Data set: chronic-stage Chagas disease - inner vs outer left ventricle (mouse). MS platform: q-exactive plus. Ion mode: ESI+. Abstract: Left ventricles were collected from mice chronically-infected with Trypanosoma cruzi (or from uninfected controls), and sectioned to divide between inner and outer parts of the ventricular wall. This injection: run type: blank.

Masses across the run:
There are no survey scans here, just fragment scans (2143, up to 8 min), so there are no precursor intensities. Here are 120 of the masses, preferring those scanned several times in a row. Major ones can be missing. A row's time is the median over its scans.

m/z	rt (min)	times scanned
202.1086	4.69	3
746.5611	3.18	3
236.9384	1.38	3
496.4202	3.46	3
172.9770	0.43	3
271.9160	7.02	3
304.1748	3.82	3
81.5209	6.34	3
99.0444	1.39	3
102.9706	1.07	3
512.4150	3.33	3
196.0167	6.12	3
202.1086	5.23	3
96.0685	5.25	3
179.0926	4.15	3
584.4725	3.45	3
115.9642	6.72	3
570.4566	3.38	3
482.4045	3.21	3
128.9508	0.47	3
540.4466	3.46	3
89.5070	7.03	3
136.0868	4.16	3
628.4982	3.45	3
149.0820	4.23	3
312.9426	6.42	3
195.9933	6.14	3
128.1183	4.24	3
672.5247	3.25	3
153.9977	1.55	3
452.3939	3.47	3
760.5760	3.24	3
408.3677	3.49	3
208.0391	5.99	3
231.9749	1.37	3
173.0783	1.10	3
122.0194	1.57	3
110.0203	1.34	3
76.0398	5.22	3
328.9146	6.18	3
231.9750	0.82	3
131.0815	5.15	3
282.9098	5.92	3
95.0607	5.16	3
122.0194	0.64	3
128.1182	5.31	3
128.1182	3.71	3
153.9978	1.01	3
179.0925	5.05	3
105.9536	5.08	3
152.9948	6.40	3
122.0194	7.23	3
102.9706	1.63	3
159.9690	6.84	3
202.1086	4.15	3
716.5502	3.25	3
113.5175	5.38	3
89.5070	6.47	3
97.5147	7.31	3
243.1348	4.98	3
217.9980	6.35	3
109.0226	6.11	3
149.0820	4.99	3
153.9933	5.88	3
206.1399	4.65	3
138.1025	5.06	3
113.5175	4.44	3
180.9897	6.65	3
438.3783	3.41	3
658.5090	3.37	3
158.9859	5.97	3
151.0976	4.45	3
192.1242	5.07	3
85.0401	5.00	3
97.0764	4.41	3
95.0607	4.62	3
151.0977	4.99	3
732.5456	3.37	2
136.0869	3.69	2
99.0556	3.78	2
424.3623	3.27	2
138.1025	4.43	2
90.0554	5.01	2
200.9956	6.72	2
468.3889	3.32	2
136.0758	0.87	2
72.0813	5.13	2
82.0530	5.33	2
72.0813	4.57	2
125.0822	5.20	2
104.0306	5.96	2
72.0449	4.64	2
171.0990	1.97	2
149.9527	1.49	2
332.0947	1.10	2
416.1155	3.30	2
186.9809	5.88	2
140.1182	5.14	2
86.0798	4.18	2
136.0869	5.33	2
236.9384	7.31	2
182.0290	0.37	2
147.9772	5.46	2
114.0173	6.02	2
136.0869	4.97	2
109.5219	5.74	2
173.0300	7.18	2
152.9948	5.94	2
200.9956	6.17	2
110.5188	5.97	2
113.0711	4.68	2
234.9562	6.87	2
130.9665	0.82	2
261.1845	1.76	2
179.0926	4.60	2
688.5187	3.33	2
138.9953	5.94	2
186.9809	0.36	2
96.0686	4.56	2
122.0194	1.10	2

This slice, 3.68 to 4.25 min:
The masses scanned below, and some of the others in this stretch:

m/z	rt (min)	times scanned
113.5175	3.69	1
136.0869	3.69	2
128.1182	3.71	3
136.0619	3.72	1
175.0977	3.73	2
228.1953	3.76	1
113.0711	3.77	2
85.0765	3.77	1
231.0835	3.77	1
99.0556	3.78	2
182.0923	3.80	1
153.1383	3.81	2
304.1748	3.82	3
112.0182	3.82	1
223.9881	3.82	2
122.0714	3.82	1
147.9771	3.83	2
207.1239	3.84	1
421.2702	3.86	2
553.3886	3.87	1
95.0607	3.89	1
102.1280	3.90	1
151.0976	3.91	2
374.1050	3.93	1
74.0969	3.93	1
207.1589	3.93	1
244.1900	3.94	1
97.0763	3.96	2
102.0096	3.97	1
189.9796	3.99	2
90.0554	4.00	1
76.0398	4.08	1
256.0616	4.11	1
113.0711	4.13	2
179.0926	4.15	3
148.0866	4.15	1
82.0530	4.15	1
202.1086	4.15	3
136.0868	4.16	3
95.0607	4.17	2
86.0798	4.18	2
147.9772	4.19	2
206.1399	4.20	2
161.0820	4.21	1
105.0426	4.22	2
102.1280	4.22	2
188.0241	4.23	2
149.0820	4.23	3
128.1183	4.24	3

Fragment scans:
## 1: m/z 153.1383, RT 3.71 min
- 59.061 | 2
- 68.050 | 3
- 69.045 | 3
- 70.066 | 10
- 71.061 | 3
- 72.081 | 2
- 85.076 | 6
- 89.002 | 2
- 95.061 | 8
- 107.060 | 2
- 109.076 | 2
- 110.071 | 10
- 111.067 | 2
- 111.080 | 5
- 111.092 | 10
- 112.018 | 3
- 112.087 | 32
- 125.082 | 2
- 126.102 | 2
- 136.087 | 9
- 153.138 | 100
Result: The ion is C9H17N2+.

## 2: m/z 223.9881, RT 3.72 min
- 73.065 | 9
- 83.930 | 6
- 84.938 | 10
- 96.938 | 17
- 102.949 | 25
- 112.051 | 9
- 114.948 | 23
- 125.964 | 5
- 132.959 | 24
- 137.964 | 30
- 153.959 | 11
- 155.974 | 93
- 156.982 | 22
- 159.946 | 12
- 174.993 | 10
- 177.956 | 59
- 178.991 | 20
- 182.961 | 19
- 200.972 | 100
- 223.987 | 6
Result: Reads as inorganic or metal-containing ion. Estimated probability 0.80.

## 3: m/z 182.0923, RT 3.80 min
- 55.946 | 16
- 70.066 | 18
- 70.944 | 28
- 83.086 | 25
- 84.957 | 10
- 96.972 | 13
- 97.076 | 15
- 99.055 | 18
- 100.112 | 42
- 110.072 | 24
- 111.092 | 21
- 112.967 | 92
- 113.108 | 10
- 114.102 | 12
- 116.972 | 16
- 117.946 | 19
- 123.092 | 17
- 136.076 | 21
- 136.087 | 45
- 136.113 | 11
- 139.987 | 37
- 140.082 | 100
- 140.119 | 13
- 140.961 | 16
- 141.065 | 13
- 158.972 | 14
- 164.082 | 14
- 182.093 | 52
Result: Likely formula C8H11N3O2 ([M+H]+, ion C8H12N3O2+).

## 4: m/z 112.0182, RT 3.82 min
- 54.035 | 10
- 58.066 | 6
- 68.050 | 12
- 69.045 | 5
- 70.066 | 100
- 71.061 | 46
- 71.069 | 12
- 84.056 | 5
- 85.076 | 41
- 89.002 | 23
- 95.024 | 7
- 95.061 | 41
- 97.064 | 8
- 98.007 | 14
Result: Unassigned.

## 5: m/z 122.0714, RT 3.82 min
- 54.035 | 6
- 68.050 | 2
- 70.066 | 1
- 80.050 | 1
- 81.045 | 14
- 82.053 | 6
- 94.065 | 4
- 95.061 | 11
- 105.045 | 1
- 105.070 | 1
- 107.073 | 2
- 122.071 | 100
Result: The ion is C6H8N3+. Estimated probability 1.00.
Annotated peaks:
122.071 C6H8N3+ precursor
105.045 C6H5N2+ (NH3 lost)
95.061 C5H7N2+ (HCN lost)
81.045 C4H5N2+ (C2H3N lost)
80.050 C5H6N+ (CH2N2 lost)
68.050 C4H6N+ (C2H2N2 lost)
54.035 C3H4N+ (C3H4N2 lost)

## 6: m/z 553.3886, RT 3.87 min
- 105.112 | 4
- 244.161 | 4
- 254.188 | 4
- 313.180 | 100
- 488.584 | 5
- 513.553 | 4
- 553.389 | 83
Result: Tentative formulas, best first: C35H53O5+, score 0.31.

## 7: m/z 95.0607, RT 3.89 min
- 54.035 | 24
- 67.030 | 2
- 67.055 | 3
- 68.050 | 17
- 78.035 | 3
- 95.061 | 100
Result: The ion is C5H7N2+. Estimated probability 1.00. Class: Organonitrogen compounds.
Annotated peaks:
95.061 C5H7N2+ precursor
78.035 C5H4N+ (NH3 lost)
68.050 C4H6N+ (HCN lost)
67.030 C3H3N2+ (C2H4 lost)
54.035 C3H4N+ (C2H3N lost)

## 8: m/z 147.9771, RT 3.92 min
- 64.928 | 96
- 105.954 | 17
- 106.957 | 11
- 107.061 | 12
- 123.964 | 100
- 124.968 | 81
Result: Reads as inorganic or metal-containing ion. Estimated probability 0.80.

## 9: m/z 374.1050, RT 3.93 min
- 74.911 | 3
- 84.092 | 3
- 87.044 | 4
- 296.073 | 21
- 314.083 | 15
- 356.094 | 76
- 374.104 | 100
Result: Likely formula C13H21NO10 ([M+Na]+, ion C13H21NNaO10+). Estimated probability 0.97. Class: Organooxygen compounds.
Possible structures for C13H21NO10 [M+Na]+ (probability):
N-Acetyl-9-O-acetylneuraminic acid, CC(=O)NC1C(O)CC(O)(C(=O)O)OC1C(O)C(O)COC(C)=O, p=21%
CC(=O)NC1C(OC(C)=O)CC(O)(C(=O)O)OC1C(O)C(O)CO, p=18%
7-O-Acetyl-N-acetylneuraminic acid, CC(=O)NC1C(O)CC(O)(C(=O)O)OC1C(OC(C)=O)C(O)CO, p=11%
CC(=O)N(C(C)=O)C1C(O)CC(O)(C(=O)O)OC1C(O)C(O)CO, p=4%
none of these, p=46%
Annotated peaks:
374.104 C13H21NNaO10+ precursor
356.094 C13H19NNaO9+ (H2O lost)
314.083 C11H17NNaO8+ (C2H4O2 lost)
296.073 C11H15NNaO7+ (C2H6O3 lost)
87.044 C4H7O2+

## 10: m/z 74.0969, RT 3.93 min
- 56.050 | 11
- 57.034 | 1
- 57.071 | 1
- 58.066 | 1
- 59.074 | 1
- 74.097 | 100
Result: Likely formula C4H11N ([M+H]+, ion C4H12N+).

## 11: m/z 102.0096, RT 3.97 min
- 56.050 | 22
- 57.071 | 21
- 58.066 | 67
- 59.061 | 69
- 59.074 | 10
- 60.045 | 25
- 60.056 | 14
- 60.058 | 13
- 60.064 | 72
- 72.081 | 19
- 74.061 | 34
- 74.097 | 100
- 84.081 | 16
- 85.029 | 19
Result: Unassigned.

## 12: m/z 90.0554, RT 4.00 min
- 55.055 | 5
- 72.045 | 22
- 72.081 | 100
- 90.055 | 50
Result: Likely formula C3H7NO2 ([M+H]+, ion C3H8NO2+).

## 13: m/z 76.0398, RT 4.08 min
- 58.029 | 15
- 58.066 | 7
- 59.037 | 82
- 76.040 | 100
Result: Best ion formula, uncertain: C2H6NO2+. Estimated probability 0.67.
Possible structures for C2H5NO2 [M+H]+ (probability):
N,N-dihydroxyethenamine, C=CN(O)O, p=11%
Glycine, NCC(=O)O, p=8%
Nitroethane, CC[N+](=O)[O-], p=6%
2-hydroxyacetamide, NC(=O)CO, p=5%
Acetohydroxamic acid, CC(=O)NO, p=4%
none of these, p=66%
Annotated peaks:
76.040 C2H6NO2+ precursor
58.029 C2H4NO+ (H2O lost)

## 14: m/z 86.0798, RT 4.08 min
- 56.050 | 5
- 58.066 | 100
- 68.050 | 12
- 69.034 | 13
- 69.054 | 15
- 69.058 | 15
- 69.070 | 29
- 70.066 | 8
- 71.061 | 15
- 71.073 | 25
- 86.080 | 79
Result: The ion is C4H9N2+. What was isolated is the M+1 isotope of that ion. Estimated probability 0.97.

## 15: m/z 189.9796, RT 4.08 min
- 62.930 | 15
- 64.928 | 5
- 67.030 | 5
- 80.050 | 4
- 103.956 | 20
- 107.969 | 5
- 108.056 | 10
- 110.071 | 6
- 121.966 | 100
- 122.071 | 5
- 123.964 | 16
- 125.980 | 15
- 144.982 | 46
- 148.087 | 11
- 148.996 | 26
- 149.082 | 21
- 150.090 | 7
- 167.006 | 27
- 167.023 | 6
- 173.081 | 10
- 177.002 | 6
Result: Unknown.

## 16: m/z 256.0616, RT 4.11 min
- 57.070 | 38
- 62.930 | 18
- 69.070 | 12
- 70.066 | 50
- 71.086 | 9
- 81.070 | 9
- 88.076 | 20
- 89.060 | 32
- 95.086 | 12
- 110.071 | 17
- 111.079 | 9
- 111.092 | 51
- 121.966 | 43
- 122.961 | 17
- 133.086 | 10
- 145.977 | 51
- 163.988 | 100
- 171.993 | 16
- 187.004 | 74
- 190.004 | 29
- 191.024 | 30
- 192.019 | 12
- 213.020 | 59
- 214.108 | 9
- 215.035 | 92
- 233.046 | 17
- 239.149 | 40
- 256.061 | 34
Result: Probably not a sample metabolite as such: iron adduct ion, FeC8H16N4O2+. Estimated probability 0.88.

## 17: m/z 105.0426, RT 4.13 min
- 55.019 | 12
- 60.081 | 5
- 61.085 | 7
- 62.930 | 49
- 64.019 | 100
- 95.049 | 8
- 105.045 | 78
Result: Best ion formula, uncertain: C6H5N2+. Estimated probability 0.72.
Annotated peaks:
105.045 C6H5N2+ precursor
64.019 C4H2N+ (C2H3N lost)

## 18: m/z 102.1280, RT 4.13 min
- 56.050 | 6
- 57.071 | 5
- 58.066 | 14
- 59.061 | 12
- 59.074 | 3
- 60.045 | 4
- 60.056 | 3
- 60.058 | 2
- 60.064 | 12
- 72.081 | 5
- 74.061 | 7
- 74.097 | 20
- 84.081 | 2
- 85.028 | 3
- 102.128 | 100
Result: Likely formula C6H15N ([M+H]+, ion C6H16N+).

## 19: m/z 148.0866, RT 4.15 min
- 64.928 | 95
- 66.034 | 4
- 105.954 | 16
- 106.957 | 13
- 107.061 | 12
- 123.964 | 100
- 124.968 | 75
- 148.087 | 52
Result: Best ion formula, uncertain: C8H10N3+. Much of the strong signal is not assigned to this ion.

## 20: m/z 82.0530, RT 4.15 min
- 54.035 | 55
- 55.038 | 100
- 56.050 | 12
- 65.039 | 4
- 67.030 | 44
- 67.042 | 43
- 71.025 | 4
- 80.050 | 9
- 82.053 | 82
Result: Small ions: 67.030 C3H3N2+, 54.035 C3H4N+.

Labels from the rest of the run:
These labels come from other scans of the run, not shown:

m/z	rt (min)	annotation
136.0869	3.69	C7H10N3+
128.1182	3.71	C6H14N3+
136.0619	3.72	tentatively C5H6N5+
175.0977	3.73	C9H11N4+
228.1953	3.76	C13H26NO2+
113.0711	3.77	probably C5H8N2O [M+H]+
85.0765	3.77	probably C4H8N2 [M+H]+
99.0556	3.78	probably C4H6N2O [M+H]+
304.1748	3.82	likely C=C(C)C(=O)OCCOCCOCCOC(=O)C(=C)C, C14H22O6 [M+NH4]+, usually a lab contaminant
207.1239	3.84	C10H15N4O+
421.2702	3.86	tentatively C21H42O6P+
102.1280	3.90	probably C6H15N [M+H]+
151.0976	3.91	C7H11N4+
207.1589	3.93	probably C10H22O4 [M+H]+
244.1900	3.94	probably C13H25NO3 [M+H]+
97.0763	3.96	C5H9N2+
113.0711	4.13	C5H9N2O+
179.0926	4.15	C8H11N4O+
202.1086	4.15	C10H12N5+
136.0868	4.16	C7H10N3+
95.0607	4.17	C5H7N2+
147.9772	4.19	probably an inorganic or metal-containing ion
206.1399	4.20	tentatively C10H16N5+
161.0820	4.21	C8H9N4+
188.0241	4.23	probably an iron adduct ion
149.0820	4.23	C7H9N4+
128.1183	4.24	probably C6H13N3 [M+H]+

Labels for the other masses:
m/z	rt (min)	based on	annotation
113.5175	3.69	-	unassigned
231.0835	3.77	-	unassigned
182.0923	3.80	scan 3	probably C8H11N3O2 [M+H]+
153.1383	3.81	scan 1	probably C9H17N2+
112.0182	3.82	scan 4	unassigned
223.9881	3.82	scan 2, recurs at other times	probably an inorganic or metal-containing ion (perhaps background, or a peak's tail)
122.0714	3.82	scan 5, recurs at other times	C6H8N3+ (perhaps background, or a peak's tail)
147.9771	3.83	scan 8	probably an inorganic or metal-containing ion
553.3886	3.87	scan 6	unassigned
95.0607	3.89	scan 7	C5H7N2+
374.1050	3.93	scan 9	probably C13H21NO10 [M+Na]+
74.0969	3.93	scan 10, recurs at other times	probably C4H11N [M+H]+ (perhaps background, or a peak's tail)
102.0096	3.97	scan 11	unassigned
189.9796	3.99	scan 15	unassigned
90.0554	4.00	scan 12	probably C3H7NO2 [M+H]+
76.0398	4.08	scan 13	tentatively C2H6NO2+
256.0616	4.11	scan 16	probably an iron adduct ion
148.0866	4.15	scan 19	tentatively C8H10N3+ (the spectrum may be mixed)
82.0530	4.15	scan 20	unassigned
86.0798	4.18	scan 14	perhaps an isotope peak of C4H9N2+
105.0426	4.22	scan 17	tentatively C6H5N2+
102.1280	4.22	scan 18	probably C6H15N [M+H]+